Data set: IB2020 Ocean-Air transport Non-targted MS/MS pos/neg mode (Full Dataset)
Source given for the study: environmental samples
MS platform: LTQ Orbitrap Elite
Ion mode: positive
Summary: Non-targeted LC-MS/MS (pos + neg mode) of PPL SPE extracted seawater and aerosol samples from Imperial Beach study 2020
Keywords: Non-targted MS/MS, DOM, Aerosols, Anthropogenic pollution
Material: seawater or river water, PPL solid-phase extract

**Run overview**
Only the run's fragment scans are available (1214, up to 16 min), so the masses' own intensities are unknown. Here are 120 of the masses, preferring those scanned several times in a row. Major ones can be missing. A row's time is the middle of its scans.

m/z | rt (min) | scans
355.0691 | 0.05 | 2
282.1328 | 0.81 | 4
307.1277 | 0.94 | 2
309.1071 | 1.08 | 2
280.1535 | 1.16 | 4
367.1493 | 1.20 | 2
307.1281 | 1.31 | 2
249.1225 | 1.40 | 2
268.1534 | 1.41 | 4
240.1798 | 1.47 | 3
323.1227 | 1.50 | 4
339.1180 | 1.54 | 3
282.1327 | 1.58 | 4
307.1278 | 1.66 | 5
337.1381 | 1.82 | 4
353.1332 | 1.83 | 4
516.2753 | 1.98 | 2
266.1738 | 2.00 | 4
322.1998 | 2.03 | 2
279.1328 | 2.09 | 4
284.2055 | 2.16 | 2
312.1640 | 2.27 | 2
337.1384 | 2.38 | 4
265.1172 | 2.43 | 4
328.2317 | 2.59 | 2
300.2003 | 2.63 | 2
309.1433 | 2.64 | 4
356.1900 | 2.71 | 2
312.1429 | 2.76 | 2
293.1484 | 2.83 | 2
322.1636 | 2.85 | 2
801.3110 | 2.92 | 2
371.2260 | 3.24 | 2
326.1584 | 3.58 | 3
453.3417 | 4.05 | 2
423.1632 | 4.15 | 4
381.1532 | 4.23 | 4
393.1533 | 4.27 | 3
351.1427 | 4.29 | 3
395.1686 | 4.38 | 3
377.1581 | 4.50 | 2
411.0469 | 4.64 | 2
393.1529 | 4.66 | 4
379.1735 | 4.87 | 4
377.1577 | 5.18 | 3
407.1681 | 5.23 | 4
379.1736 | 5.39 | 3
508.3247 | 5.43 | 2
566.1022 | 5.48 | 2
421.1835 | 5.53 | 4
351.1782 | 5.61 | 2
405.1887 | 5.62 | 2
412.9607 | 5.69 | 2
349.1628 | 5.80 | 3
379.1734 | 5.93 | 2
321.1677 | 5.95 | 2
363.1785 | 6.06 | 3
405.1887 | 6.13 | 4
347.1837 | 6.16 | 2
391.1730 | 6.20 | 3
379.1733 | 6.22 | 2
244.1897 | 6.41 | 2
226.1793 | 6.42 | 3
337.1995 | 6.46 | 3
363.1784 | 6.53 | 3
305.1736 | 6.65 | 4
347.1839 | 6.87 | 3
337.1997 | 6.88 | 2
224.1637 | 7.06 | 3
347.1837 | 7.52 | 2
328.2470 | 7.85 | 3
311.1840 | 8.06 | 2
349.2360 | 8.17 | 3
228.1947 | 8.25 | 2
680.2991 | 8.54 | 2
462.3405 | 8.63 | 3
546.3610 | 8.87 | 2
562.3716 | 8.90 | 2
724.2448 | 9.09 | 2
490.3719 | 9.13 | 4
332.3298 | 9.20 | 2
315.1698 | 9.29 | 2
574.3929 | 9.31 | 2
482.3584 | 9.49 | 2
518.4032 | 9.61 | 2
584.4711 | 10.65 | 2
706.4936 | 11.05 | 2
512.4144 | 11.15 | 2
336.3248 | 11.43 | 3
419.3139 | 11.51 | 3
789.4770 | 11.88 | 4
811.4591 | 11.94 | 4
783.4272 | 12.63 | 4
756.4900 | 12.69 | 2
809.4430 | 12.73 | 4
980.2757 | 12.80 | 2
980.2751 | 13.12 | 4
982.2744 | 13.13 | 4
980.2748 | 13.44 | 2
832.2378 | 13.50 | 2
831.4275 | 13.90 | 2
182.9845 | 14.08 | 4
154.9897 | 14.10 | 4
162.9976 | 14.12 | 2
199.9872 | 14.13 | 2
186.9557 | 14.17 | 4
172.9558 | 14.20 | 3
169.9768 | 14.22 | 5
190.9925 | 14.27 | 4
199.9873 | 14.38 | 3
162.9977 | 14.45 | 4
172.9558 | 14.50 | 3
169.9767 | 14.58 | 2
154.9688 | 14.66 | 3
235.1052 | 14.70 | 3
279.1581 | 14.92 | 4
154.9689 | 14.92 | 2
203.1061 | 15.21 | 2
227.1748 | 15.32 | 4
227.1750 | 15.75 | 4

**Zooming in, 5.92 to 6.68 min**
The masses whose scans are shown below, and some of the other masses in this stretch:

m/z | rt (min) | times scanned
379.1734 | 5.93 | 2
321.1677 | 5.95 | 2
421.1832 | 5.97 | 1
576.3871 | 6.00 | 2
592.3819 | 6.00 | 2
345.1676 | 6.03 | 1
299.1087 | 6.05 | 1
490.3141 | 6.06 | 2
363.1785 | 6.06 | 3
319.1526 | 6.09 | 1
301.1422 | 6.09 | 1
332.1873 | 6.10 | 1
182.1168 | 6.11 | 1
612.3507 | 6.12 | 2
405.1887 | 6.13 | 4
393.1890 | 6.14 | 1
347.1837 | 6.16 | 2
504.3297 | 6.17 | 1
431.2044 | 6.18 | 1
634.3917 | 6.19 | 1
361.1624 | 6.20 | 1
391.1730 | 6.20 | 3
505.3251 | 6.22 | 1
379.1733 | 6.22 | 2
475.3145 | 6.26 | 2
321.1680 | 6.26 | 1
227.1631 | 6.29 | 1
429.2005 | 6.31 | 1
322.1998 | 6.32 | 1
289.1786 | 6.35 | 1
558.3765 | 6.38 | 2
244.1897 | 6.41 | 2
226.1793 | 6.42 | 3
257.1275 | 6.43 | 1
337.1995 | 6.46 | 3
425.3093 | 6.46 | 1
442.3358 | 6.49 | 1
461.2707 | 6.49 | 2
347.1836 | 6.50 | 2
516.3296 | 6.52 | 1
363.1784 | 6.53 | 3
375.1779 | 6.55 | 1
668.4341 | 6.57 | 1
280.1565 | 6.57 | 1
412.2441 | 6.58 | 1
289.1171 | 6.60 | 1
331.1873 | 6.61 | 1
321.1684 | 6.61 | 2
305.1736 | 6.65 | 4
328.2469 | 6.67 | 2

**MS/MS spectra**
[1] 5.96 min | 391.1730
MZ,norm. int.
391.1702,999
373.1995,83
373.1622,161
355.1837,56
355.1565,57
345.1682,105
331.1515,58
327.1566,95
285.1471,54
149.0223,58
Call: Ion C21H27O7+, likely [M+H]+ of C21H26O7; structure open. (p = 0.85).
Peak assignments:
  149.0223 C8H5O3+
  285.1471 C18H21O3+
  327.1566 C20H23O4+
  331.1515 C19H23O5+
  345.1682 C20H25O5+
  373.1622 C21H25O6+
  391.1702 precursor

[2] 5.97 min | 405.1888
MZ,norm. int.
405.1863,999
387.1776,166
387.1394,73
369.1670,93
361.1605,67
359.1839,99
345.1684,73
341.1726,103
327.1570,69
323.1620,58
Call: Ion C22H29O7+, likely [M+H]+ of C22H28O7; structure open. (p = 0.84).
Peak assignments:
  323.1620 C21H23O3+
  327.1570 C20H23O4+
  341.1726 C21H25O4+
  345.1684 C20H25O5+
  359.1839 C21H27O5+
  369.1670 C22H25O5+
  387.1776 C22H27O6+
  405.1863 precursor

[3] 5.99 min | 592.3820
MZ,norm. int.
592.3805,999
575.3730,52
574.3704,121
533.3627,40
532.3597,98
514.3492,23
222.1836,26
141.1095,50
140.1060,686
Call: Composition C33H54NO8+; not identified further. (p = 0.91).
Peak assignments:
  140.1060 C8H14NO+
  532.3597 C31H50NO6+
  574.3704 C33H52NO7+
  592.3805 precursor

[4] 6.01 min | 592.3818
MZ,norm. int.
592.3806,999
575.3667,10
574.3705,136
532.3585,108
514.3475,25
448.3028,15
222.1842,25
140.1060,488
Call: Composition C33H54NO8+; not identified further. (p = 0.91).
Peak assignments:
  140.1060 C8H14NO+
  222.1842 C14H24NO+
  514.3475 C31H48NO5+
  532.3585 C31H50NO6+
  574.3705 C33H52NO7+
  592.3806 precursor

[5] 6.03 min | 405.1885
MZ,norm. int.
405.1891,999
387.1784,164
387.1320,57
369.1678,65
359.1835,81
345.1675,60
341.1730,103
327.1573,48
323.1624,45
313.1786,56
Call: Ion C22H29O7+, likely [M+H]+ of C22H28O7; structure open. (p = 0.90).
Peak assignments:
  313.1786 C20H25O3+
  323.1624 C21H23O3+
  327.1573 C20H23O4+
  341.1730 C21H25O4+
  345.1675 C20H25O5+
  359.1835 C21H27O5+
  369.1678 C22H25O5+
  387.1784 C22H27O6+
  405.1891 precursor

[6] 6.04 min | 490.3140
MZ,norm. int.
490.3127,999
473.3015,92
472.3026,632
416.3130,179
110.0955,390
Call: Composition C28H44NO6+; not identified further. (p = 0.99).
Peak assignments:
  110.0955 C7H12N+
  416.3130 C26H42NO3+
  472.3026 C28H42NO5+
  490.3127 precursor
Candidates for C28H43NO6 [M+H]+, with the chance of each:
  Borrelidin, CC1CC(C)CC(C)C(O)C(C#N)=CC=CCC(C2CCCC2C(=O)O)OC(=O)CC(O)C(C)C1: 0.18
  not listed: 0.82

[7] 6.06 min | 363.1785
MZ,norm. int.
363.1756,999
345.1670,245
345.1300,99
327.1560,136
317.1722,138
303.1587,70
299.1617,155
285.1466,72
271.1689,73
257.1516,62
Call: Ion C20H27O6+, likely [M+H]+ of C20H26O6; structure open. (p = 0.92).
Peak assignments:
  257.1516 C17H21O2+
  285.1466 C18H21O3+
  299.1617 C19H23O3+
  317.1722 C19H25O4+
  327.1560 C20H23O4+
  345.1670 C20H25O5+
  363.1756 precursor

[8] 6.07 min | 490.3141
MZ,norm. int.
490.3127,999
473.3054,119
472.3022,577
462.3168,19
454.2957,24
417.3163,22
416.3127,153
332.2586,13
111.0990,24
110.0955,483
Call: Ion formula probably C28H44NO6+. (p = 0.62).
Peak assignments:
  110.0955 C7H12N+
  416.3127 C26H42NO3+
  472.3022 C28H42NO5+
  490.3127 precursor
Candidates for C28H43NO6 [M+H]+, with the chance of each:
  Borrelidin, CC1CC(C)CC(C)C(O)C(C#N)=CC=CCC(C2CCCC2C(=O)O)OC(=O)CC(O)C(C)C1: 0.18
  not listed: 0.82

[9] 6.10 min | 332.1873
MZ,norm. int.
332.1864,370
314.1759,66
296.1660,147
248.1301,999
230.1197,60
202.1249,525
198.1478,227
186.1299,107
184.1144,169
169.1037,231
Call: Ion C16H30NO4S+, likely [M+H]+ of C16H29NO4S; structure open. (p = 0.92).
Peak assignments:
  169.1037 C10H17S+
  184.1144 C10H18NS+
  186.1299 C10H20NS+
  198.1478 C11H20NO2+
  202.1249 C10H20NOS+
  230.1197 C11H20NO2S+
  248.1301 C11H22NO3S+
  296.1660 C16H26NO2S+
  314.1759 C16H28NO3S+
  332.1864 precursor

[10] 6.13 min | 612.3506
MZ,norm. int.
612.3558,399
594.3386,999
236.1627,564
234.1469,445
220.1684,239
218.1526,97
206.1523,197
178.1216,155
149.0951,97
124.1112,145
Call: Ion formula probably C35H50NO8+. (p = 0.61).
Peak assignments:
  124.1112 C8H14N+
  149.0951 C10H13O+
  178.1216 C11H16NO+
  206.1523 C13H20NO+
  218.1526 C14H20NO+
  220.1684 C14H22NO+
  234.1469 C14H20NO2+
  236.1627 C14H22NO2+
  594.3386 C35H48NO7+
  612.3558 precursor

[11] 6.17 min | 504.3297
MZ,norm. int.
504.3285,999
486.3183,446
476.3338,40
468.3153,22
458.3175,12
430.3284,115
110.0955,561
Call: Ion C29H46NO6+, likely [M+H]+ of C29H45NO6; structure open. (p = 0.92).
Peak assignments:
  110.0955 C7H12N+
  430.3284 C27H44NO3+
  476.3338 C28H46NO5+
  486.3183 C29H44NO5+
  504.3285 precursor

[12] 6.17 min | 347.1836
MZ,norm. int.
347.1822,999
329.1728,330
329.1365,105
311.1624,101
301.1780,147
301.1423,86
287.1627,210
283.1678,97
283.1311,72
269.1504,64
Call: Composition C20H27O5+; not identified further. (p = 0.99).
Peak assignments:
  283.1311 C18H19O3+
  283.1678 C19H23O2+
  287.1627 C18H23O3+
  301.1423 C18H21O4+
  301.1780 C19H25O3+
  311.1624 C20H23O3+
  329.1728 C20H25O4+
  347.1822 precursor

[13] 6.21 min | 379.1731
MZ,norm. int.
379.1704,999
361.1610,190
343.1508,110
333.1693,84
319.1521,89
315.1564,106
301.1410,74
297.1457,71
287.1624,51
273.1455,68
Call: Ion C20H27O7+, likely [M+H]+ of C20H26O7; structure open. (p = 0.84).
Peak assignments:
  287.1624 C18H23O3+
  297.1457 C19H21O3+
  301.1410 C18H21O4+
  315.1564 C19H23O4+
  319.1521 C18H23O5+
  343.1508 C20H23O5+
  361.1610 C20H25O6+
  379.1704 precursor
Candidates for C20H26O7 [M+H]+, with the chance of each:
  Chaparrinone, CC1=CC(=O)C(O)C2(C)C1CC1OC(=O)CC3C(C)C(O)C4(O)OCC13C42: 0.09
  COC1=C(CO)C2CC(=O)OC3CC4CCC(O)C(=O)C4(C)C(C1=O)C32C: 0.03
  not listed: 0.88

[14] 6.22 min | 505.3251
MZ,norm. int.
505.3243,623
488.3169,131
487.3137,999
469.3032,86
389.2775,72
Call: Composition C28H45N2O6+; not identified further. (p = 0.95).
Peak assignments:
  389.2775 C23H37N2O3+
  469.3032 C28H41N2O4+
  487.3137 C28H43N2O5+
  505.3243 precursor

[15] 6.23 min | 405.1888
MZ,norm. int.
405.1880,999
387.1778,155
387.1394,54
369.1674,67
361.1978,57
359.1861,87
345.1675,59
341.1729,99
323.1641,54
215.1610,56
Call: Composition C22H29O7+; not identified further. (p = 0.99).
Peak assignments:
  341.1729 C21H25O4+
  345.1675 C20H25O5+
  361.1978 C21H29O5+
  369.1674 C22H25O5+
  387.1778 C22H27O6+
  405.1880 precursor

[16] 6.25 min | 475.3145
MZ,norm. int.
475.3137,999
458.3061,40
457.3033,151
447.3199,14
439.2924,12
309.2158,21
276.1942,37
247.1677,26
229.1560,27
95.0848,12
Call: Composition C27H43N2O5+; not identified further. (p = 0.99).
Peak assignments:
  95.0848 C7H11+
  247.1677 C16H23O2+
  276.1942 C17H26NO2+
  309.2158 C17H29N2O3+
  439.2924 C27H39N2O3+
  447.3199 C26H43N2O4+
  457.3033 C27H41N2O4+
  475.3137 precursor

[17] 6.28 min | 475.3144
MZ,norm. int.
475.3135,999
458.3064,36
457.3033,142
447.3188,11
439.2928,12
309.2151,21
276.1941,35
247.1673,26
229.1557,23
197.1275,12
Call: Composition C27H43N2O5+; not identified further. (p = 0.99).
Peak assignments:
  197.1275 C10H17N2O2+
  247.1673 C16H23O2+
  276.1941 C17H26NO2+
  309.2151 C17H29N2O3+
  439.2928 C27H39N2O3+
  447.3188 C26H43N2O4+
  457.3033 C27H41N2O4+
  475.3135 precursor

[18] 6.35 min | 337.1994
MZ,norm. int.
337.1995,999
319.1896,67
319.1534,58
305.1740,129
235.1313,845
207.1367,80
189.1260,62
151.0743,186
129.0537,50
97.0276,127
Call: Ion C19H29O5+, likely [M+H]+ of C19H28O5; structure open. (p = 0.75).
Peak assignments:
  97.0276 C5H5O2+
  129.0537 C6H9O3+
  151.0743 C9H11O2+
  189.1260 C13H17O+
  207.1367 C13H19O2+
  235.1313 C14H19O3+
  337.1995 precursor

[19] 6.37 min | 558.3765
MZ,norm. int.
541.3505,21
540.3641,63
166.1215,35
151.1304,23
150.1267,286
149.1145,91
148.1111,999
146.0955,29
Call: Ion formula probably C33H52NO6+. Another ion of the same compound would help confirm this. (p = 0.58).
Peak assignments:
  148.1111 C10H14N+
  150.1267 C10H16N+
  540.3641 C33H50NO5+

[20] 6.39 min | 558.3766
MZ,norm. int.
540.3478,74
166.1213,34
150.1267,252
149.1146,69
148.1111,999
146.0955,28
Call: Ion formula probably C33H52NO6+. Another ion of the same compound would help confirm this. (p = 0.65).
Peak assignments:
  148.1111 C10H14N+
  150.1267 C10H16N+

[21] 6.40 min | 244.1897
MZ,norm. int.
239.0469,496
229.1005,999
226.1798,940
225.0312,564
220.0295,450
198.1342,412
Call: Composition C13H26NO3+; not identified further. A better scan would help confirm this.

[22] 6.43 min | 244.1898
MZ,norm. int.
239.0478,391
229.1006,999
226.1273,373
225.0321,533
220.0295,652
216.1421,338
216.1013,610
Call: Ion formula probably C13H26NO3+. A better scan would help confirm this.

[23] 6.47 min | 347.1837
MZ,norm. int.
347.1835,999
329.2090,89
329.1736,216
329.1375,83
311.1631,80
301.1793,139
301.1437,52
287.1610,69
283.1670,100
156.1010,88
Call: Ion C20H27O5+, likely [M+H]+ of C20H26O5; structure open.

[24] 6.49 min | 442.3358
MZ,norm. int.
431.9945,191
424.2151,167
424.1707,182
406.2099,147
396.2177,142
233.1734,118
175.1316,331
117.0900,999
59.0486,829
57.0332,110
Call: [M+NH4]+ of C21H44O8, probably PPG (7), CC(O)COC(C)COC(C)COC(C)COC(C)COC(C)COC(C)CO. A better scan would help confirm this. (p = 0.81).
Peak assignments:
  57.0332 C3H5O+
  59.0486 C3H7O+
  117.0900 C6H13O2+
  175.1316 C9H19O3+
  233.1734 C12H25O4+
Candidates for C21H44O8 [M+NH4]+, with the chance of each:
  PPG (7), CC(O)COC(C)COC(C)COC(C)COC(C)COC(C)COC(C)CO: 0.81
  not listed: 0.19

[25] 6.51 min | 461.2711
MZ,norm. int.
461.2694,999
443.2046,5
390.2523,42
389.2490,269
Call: [M+Na]+ of C21H42O9; best candidate, uncertain: CCCCCCOCCOCCOCCOCCOCCOCCOCCC(=O)O. (p = 0.51).
Peak assignments:
  389.2490 C18H38NaO7+
  461.2694 precursor
Candidates for C21H42O9 [M+Na]+, with the chance of each:
  CCCCCCOCCOCCOCCOCCOCCOCCOCCC(=O)O: 0.51
  CC(O)COC(C)COC(C)COC(C)COC(C)COC(C)COCCC(=O)O: 0.03
  not listed: 0.46

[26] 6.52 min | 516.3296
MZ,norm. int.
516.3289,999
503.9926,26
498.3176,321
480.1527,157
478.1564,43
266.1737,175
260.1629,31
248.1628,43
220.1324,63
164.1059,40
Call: Ion formula probably C30H46NO6+. (p = 0.68).
Peak assignments:
  164.1059 C10H14NO+
  220.1324 C13H18NO2+
  248.1628 C15H22NO2+
  260.1629 C16H22NO2+
  266.1737 C15H24NO3+
  498.3176 C30H44NO5+
  516.3289 precursor

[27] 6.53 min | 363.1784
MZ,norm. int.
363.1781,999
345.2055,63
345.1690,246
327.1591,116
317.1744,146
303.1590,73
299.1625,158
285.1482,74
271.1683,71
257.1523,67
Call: Ion C20H27O6+, likely [M+H]+ of C20H26O6; structure open.

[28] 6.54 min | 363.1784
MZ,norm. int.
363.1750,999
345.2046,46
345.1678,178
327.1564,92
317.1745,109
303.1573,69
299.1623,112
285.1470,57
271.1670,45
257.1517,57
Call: Losses from the precursor: H2O to 345.1678, 2 H2O to 327.1564, C2H4O2 to 303.1573, CH2O2 + H2O to 299.1623.

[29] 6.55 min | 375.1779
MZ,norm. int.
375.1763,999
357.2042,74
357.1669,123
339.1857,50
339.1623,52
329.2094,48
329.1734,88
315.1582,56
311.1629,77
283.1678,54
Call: Ion C21H27O6+, likely [M+H]+ of C21H26O6; structure open. (p = 0.72).
Peak assignments:
  283.1678 C19H23O2+
  311.1629 C20H23O3+
  329.1734 C20H25O4+
  357.1669 C21H25O5+
  375.1763 precursor

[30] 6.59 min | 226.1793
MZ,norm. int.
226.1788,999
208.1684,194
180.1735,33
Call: Ion C13H24NO2+, likely [M+H]+ of C13H23NO2; structure open. (p = 0.82).
Peak assignments:
  180.1735 C12H22N+
  208.1684 C13H22NO+
  226.1788 precursor

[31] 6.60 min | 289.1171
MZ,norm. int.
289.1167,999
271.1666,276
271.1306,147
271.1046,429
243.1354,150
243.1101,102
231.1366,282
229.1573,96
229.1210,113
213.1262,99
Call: Composition C15H17N2O4+; not identified further. A better scan would help confirm this.

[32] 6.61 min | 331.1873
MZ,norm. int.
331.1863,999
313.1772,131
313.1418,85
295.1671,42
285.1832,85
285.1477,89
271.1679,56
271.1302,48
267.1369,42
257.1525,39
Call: Ion formula probably C20H27O4+. (p = 0.79).
Peak assignments:
  257.1525 C17H21O2+
  267.1369 C18H19O2+
  271.1302 C17H19O3+
  271.1679 C18H23O2+
  285.1832 C19H25O2+
  295.1671 C20H23O2+
  313.1772 C20H25O3+
  331.1863 precursor

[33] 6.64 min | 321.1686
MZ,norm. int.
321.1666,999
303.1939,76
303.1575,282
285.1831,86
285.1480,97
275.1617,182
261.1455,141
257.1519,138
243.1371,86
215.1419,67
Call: Ion C18H25O5+, likely [M+H]+ of C18H24O5; structure open. (p = 0.84).
Peak assignments:
  215.1419 C15H19O+
  243.1371 C16H19O2+
  257.1519 C17H21O2+
  275.1617 C17H23O3+
  303.1575 C18H23O4+
  321.1666 precursor

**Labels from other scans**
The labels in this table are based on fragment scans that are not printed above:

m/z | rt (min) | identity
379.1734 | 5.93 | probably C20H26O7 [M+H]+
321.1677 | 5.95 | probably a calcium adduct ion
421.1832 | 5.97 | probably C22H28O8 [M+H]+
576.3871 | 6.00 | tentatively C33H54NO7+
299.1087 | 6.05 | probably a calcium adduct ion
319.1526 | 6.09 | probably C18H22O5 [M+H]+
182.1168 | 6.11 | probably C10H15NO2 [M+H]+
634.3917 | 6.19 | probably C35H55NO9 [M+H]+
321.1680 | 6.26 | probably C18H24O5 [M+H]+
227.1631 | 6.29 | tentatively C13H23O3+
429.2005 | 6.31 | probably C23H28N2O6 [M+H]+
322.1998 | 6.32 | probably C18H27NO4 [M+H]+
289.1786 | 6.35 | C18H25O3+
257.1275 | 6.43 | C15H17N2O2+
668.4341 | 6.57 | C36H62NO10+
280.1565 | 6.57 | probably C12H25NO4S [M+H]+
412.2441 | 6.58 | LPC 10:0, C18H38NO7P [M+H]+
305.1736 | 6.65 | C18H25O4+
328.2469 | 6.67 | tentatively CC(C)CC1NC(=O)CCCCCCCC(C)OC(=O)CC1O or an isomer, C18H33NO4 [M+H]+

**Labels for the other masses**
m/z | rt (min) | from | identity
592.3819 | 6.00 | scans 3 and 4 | C33H54NO8+
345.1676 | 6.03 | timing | probably [M+H-H2O]+ of the molecule that gives 363.1785 (C20H26O6)
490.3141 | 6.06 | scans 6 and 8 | C28H44NO6+
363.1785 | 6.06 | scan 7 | probably C20H26O6 [M+H]+
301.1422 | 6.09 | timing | probably [M+H-H2O]+ of the molecule that gives 319.1526 (C18H22O5)
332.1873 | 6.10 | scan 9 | probably C16H29NO4S [M+H]+
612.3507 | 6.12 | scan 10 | tentatively C35H50NO8+
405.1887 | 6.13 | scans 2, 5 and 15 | probably C22H28O7 [M+H]+
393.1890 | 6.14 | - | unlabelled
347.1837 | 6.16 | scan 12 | C20H27O5+
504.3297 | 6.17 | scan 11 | probably C29H45NO6 [M+H]+
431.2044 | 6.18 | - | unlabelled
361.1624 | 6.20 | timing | probably [M+H-H2O]+ of the molecule that gives 379.1733 (C20H26O7)
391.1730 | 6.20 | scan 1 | probably C21H26O7 [M+H]+
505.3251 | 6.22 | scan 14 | C28H45N2O6+
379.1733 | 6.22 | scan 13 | probably C20H26O7 [M+H]+
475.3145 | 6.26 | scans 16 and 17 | C27H43N2O5+
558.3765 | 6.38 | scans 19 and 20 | tentatively C33H52NO6+
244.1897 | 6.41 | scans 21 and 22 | probably C13H26NO3+
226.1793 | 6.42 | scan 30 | probably C13H23NO2 [M+H]+
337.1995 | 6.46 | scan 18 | probably C19H28O5 [M+H]+
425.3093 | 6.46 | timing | probably [M+H]+ of the molecule that gives 442.3358 (likely PPG (7)), usually a lab contaminant
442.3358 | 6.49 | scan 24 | likely PPG (7), C21H44O8 [M+NH4]+, usually a lab contaminant
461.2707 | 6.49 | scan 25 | tentatively CCCCCCOCCOCCOCCOCCOCCOCCOCCC(=O)O, C21H42O9 [M+Na]+, usually a lab contaminant
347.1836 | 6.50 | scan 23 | probably C20H26O5 [M+H]+
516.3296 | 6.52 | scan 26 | tentatively C30H46NO6+
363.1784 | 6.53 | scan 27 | probably C20H26O6 [M+H]+
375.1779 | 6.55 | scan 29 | probably C21H26O6 [M+H]+
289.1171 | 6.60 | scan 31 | probably C15H17N2O4+
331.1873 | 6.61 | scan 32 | tentatively C20H27O4+
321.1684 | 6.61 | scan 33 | probably C18H24O5 [M+H]+

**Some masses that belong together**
- At 6.06 min, 2 masses probably come from one molecule, C20H26O6: 363.1785 [M+H]+ and 345.1676 [M+H-H2O]+.
- At 6.09 min, 2 masses probably come from one molecule, C18H22O5: 319.1526 [M+H]+ and 301.1422 [M+H-H2O]+.
- At 6.22 min, 2 masses probably come from one molecule, C20H26O7: 379.1733 [M+H]+ and 361.1624 [M+H-H2O]+.
- At 6.49 min, 2 masses probably come from one molecule, likely PPG (7) (C21H44O8), usually a lab contaminant: 442.3358 [M+NH4]+ and 425.3093 [M+H]+.